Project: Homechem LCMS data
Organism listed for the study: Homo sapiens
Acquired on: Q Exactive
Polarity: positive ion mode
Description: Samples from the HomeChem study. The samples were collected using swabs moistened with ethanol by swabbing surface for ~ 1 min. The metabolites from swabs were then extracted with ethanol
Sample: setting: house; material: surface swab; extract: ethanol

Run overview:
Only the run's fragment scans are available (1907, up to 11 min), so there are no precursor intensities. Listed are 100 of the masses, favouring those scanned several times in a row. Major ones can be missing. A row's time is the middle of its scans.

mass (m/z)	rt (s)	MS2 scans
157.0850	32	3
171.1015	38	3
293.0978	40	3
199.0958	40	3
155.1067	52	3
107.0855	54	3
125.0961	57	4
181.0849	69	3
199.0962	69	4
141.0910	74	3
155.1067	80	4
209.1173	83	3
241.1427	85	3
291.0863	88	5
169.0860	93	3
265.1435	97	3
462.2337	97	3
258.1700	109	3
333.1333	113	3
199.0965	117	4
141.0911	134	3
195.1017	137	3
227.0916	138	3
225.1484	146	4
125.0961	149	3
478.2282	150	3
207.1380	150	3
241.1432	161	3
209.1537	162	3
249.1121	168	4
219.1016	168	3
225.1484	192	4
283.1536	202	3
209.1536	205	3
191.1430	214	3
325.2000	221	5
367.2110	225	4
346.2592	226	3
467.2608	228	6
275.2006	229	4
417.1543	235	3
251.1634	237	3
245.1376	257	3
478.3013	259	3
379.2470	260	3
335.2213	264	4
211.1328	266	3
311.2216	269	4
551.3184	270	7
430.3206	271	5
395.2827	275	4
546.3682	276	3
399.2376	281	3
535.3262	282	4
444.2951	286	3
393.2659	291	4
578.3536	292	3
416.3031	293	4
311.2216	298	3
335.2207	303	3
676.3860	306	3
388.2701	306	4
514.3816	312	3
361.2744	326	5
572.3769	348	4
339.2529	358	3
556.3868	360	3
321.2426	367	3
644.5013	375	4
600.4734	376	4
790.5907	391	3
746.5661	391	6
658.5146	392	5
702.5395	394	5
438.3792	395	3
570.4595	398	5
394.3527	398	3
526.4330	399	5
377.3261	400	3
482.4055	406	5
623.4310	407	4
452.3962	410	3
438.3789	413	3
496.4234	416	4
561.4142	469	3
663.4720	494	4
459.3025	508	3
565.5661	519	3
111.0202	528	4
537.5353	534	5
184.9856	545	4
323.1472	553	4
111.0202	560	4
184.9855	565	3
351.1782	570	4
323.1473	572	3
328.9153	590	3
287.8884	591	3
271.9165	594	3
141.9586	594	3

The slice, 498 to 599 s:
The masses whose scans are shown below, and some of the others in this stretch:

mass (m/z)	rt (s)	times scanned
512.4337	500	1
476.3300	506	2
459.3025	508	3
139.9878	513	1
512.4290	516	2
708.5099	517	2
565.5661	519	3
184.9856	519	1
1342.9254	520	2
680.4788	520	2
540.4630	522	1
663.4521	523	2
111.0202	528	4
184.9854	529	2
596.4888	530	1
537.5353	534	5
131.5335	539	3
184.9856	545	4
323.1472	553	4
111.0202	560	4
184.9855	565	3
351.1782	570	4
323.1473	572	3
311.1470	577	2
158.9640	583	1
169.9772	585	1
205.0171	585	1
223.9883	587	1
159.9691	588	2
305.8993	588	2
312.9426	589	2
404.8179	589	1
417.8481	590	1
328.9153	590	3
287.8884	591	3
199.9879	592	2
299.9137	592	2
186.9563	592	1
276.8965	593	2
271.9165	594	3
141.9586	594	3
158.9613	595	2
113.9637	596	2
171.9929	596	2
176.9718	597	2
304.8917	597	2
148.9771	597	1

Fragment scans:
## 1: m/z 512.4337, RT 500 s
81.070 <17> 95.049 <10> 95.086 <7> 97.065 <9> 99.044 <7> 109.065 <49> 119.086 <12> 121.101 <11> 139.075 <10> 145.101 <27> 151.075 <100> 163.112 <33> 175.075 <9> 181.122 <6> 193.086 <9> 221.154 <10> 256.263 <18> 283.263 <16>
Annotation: Low-mass fragments fit 163.112 C11H15O+, 145.101 C11H13+, 119.086 C9H11+, 109.065 C7H9O+, 99.044 C5H7O2+, 97.065 C6H9O+, 95.086 C7H11+, 95.049 C6H7O+, 81.070 C6H9+.

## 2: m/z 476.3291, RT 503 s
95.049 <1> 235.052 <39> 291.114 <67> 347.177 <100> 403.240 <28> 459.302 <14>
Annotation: [M+NH4]+ of C28H43O3P; best candidate, uncertain: bis(2,4-ditert-butylphenyl) hydrogen phosphite, CC(C)(C)c1ccc(OP(O)Oc2ccc(C(C)(C)C)cc2C(C)(C)C)c(C(C)(C)C)c1. Estimated probability 0.57. Likely class: Benzene and substituted derivatives.
Candidates for C28H43O3P [M+NH4]+, with the chance of each:
bis(2,4-ditert-butylphenyl) hydrogen phosphite, CC(C)(C)c1ccc(OP(O)Oc2ccc(C(C)(C)C)cc2C(C)(C)C)c(C(C)(C)C)c1, p=0.57
not listed, p=0.43
Peaks:
459.302: C28H44O3P+ (loss of NH3)
403.240: C24H36O3P+ (loss of C4H11N)
347.177: C20H28O3P+
291.114: C16H20O3P+
235.052: C12H12O3P+

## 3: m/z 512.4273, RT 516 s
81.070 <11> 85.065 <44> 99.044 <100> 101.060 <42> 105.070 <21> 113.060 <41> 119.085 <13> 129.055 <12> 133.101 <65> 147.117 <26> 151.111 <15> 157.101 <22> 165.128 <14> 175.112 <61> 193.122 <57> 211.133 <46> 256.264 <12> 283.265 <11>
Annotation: Low-mass fragments fit 165.128 C11H17O+, 157.101 C12H13+, 147.117 C11H15+, 129.055 C6H9O3+, 119.085 C9H11+, 113.060 C6H9O2+, 105.070 C8H9+, 101.060 C5H9O2+, 99.044 C5H7O2+, 85.065 C5H9O+, 81.070 C6H9+.

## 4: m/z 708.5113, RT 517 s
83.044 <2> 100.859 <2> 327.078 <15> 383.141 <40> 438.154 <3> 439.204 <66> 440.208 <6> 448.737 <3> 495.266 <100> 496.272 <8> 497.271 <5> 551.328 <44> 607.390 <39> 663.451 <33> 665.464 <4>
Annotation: Tentative formulas, best first: C44H71NO4P+, score 0.18.

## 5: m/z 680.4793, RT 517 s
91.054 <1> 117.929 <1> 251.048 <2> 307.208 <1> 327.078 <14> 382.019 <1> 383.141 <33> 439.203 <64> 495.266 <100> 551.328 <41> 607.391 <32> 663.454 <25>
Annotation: Likely Tris(2,4-di-tert-butylphenyl)phosphate, CC(C)(C)c1ccc(OP(=O)(Oc2ccc(C(C)(C)C)cc2C(C)(C)C)Oc2ccc(C(C)(C)C)cc2C(C)(C)C)c(C(C)(C)C)c1 (C42H63O4P, [M+NH4]+). Estimated probability 0.84. Likely class: Organic phosphoric acids and derivatives.
Candidates for C42H63O4P [M+NH4]+, with the chance of each:
Tris(2,4-di-tert-butylphenyl)phosphate, CC(C)(C)c1ccc(OP(=O)(Oc2ccc(C(C)(C)C)cc2C(C)(C)C)Oc2ccc(C(C)(C)C)cc2C(C)(C)C)c(C(C)(C)C)c1, p=0.84
not listed, p=0.16
Peaks:
663.454: C42H64O4P+ (loss of NH3)
607.391: C38H56O4P+ (loss of C4H11N)
551.328: C34H48O4P+
495.266: C30H40O4P+
439.203: C26H32O4P+
383.141: C22H24O4P+
327.078: C18H16O4P+

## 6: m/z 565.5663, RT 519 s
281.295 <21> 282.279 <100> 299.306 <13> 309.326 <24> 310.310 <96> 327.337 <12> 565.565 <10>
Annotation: [M+H]+ of C36H72N2O2; probably N-[2-(hexadecanoylamino)ethyl]octadecanamide, CCCCCCCCCCCCCCCCCC(=O)NCCNC(=O)CCCCCCCCCCCCCCC or a near isomer. Estimated probability 0.73. Likely class: Fatty Acyls.
Peaks:
565.565: C36H73N2O2+ precursor
327.337: C20H43N2O+
310.310: C20H40NO+
309.326: C20H41N2+
299.306: C18H39N2O+
282.279: C18H36NO+
281.295: C18H37N2+

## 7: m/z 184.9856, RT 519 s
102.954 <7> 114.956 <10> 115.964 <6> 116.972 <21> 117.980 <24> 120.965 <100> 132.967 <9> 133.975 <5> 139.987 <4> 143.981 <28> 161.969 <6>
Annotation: Likely inorganic or metal-containing ion. Estimated probability 0.80.

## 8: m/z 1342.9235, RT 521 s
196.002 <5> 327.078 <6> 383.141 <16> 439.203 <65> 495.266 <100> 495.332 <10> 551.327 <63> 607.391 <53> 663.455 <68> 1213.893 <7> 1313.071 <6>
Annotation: Comes out with scan 5, and the two masses fit one molecule, C42H63O4P, as [M+NH4]+ there and [2M+NH4]+ here. So this ion is probably C84H130NO8P2+.

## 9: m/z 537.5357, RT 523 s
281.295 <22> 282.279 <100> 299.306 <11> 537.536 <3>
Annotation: [M+H]+ of C34H68N2O2; probably N-[2-(hexadecanoylamino)ethyl]hexadecanamide, CCCCCCCCCCCCCCCC(=O)NCCNC(=O)CCCCCCCCCCCCCCC or a near isomer. Estimated probability 0.73. Likely class: Fatty Acyls.
Peaks:
537.536: C34H69N2O2+ precursor
299.306: C18H39N2O+
282.279: C18H36NO+
281.295: C18H37N2+

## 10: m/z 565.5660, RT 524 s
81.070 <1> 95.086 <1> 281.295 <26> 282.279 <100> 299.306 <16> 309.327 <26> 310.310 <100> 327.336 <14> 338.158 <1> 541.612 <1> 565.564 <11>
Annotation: [M+H]+ of C36H72N2O2; probably N-[2-(hexadecanoylamino)ethyl]octadecanamide, CCCCCCCCCCCCCCCCCC(=O)NCCNC(=O)CCCCCCCCCCCCCCC or a near isomer. Estimated probability 0.73. Likely class: Fatty Acyls.
Peaks:
565.564: C36H73N2O2+ precursor
327.336: C20H43N2O+
310.310: C20H40NO+
309.327: C20H41N2+
299.306: C18H39N2O+
282.279: C18H36NO+
281.295: C18H37N2+

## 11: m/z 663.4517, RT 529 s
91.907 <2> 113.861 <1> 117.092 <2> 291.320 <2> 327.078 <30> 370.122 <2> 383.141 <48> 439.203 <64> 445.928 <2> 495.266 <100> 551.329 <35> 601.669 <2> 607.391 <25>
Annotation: Elutes with scan 5, and the two masses fit one molecule, C42H63O4P, as [M+NH4]+ there and [M+H]+ here. Likely Tris(2,4-di-tert-butylphenyl)phosphate, CC(C)(C)c1ccc(OP(=O)(Oc2ccc(C(C)(C)C)cc2C(C)(C)C)Oc2ccc(C(C)(C)C)cc2C(C)(C)C)c(C(C)(C)C)c1 (C42H63O4P, [M+H]+). Estimated probability 0.76.
Candidates for C42H63O4P [M+H]+, with the chance of each:
Tris(2,4-di-tert-butylphenyl)phosphate, CC(C)(C)c1ccc(OP(=O)(Oc2ccc(C(C)(C)C)cc2C(C)(C)C)Oc2ccc(C(C)(C)C)cc2C(C)(C)C)c(C(C)(C)C)c1, p=0.76
tris(3,5-ditert-butylphenyl) phosphate, CC(C)(C)c1cc(OP(=O)(Oc2cc(C(C)(C)C)cc(C(C)(C)C)c2)Oc2cc(C(C)(C)C)cc(C(C)(C)C)c2)cc(C(C)(C)C)c1, p=0.04
not listed, p=0.20
Peaks:
607.391: C38H56O4P+ (loss of C4H8)
551.329: C34H48O4P+
495.266: C30H40O4P+
439.203: C26H32O4P+
383.141: C22H24O4P+
327.078: C18H16O4P+

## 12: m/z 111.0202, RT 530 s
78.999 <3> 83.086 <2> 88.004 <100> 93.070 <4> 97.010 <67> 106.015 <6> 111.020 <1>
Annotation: Ion formula probably C2H8O3P+. A better scan would help confirm this. Much of the strong signal is not assigned to this ion.

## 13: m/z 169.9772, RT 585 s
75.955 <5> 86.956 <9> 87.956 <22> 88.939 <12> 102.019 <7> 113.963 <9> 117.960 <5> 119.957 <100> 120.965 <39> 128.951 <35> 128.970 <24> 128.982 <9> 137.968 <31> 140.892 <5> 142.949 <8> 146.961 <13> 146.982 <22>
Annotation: Likely inorganic or metal-containing ion. Estimated probability 0.80.

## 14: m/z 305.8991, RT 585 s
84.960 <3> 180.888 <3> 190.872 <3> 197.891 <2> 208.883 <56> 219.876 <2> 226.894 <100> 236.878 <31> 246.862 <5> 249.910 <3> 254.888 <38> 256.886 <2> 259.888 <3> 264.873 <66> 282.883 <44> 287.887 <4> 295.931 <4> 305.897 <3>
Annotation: Likely inorganic or metal-containing ion. Estimated probability 0.80.

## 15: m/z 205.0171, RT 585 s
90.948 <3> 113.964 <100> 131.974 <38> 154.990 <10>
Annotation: Likely inorganic or metal-containing ion. Estimated probability 0.80.

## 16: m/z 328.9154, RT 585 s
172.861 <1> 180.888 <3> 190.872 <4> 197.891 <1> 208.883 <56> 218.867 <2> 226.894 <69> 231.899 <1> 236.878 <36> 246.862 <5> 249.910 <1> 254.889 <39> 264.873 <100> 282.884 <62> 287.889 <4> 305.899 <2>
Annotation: Likely inorganic or metal-containing ion. Estimated probability 0.80.

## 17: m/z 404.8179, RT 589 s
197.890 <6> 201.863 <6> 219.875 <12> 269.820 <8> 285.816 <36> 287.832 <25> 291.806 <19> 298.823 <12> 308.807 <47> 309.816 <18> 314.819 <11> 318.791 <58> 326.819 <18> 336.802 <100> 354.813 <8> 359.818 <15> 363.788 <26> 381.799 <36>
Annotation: Likely inorganic or metal-containing ion. Estimated probability 0.80.

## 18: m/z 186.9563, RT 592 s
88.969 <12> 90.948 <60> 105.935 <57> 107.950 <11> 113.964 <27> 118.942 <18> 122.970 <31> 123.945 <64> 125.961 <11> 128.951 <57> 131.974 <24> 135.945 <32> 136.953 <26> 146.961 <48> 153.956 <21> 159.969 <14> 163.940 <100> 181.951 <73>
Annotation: Likely inorganic or metal-containing ion. Estimated probability 0.80.

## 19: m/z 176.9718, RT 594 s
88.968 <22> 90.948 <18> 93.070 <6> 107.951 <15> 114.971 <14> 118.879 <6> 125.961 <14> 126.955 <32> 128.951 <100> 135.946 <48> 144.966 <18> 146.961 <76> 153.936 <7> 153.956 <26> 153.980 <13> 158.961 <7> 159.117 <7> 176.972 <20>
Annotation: Likely inorganic or metal-containing ion. Estimated probability 0.80.

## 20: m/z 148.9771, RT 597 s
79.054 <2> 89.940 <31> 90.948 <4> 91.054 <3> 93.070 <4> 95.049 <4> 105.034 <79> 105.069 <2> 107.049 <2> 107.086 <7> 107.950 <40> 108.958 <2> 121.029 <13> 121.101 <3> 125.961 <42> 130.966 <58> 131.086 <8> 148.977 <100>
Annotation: Reads as iron adduct ion (FeC2H7NO3+). Estimated probability 0.97.

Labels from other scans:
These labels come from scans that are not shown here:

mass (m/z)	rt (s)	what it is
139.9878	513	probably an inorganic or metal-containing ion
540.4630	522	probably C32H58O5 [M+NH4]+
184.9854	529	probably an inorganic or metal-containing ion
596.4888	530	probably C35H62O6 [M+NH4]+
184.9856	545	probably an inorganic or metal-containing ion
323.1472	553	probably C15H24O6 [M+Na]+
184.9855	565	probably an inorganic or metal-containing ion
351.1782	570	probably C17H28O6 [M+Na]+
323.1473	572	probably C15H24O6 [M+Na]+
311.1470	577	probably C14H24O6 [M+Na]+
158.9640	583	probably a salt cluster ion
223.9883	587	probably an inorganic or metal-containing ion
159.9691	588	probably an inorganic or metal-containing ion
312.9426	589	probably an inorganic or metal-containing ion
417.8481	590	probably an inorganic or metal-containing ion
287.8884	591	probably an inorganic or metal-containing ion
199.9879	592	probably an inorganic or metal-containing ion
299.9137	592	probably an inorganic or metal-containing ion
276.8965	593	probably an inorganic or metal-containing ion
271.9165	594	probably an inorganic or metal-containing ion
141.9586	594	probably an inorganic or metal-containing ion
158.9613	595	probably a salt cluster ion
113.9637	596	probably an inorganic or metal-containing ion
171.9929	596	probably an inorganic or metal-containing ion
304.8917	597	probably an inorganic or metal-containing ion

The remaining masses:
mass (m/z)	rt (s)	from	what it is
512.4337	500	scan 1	unassigned
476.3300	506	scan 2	tentatively bis(2,4-ditert-butylphenyl) hydrogen phosphite, C28H43O3P [M+NH4]+, usually a lab contaminant
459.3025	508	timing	probably [M+H]+ of the molecule that gives 476.3300 (C28H43O3P), usually a lab contaminant
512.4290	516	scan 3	unassigned
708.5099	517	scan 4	unassigned
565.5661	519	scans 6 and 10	likely N-[2-(hexadecanoylamino)ethyl]octadecanamide or an isomer, C36H72N2O2 [M+H]+, usually a lab contaminant
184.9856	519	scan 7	probably an inorganic or metal-containing ion
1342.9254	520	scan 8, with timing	probably [2M+NH4]+ of the molecule that gives 663.4521 (likely Tris(2,4-di-tert-butylphenyl)phosphate), usually a lab contaminant
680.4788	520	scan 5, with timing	probably [M+NH4]+ of the molecule that gives 663.4521 (likely Tris(2,4-di-tert-butylphenyl)phosphate), usually a lab contaminant
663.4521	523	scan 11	likely Tris(2,4-di-tert-butylphenyl)phosphate, C42H63O4P [M+H]+, usually a lab contaminant
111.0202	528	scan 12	tentatively C2H8O3P+ (the spectrum may be mixed)
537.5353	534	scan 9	likely N-[2-(hexadecanoylamino)ethyl]hexadecanamide or an isomer, C34H68N2O2 [M+H]+, usually a lab contaminant
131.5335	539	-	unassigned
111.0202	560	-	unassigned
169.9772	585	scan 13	probably an inorganic or metal-containing ion
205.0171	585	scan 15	probably an inorganic or metal-containing ion
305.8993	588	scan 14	probably an inorganic or metal-containing ion
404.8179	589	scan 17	probably an inorganic or metal-containing ion
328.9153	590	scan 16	probably an inorganic or metal-containing ion
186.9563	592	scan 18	probably an inorganic or metal-containing ion
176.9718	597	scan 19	probably an inorganic or metal-containing ion
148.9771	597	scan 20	probably an iron adduct ion

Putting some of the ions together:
- At 506 s, 2 masses probably come from one molecule, tentatively bis(2,4-ditert-butylphenyl) hydrogen phosphite (C28H43O3P), usually a lab contaminant: 476.3300 [M+NH4]+ and 459.3025 [M+H]+.
- At 523 s, 3 masses probably come from one molecule, likely Tris(2,4-di-tert-butylphenyl)phosphate (C42H63O4P), usually a lab contaminant: 663.4521 [M+H]+, 680.4788 [M+NH4]+ and 1342.9254 [2M+NH4]+.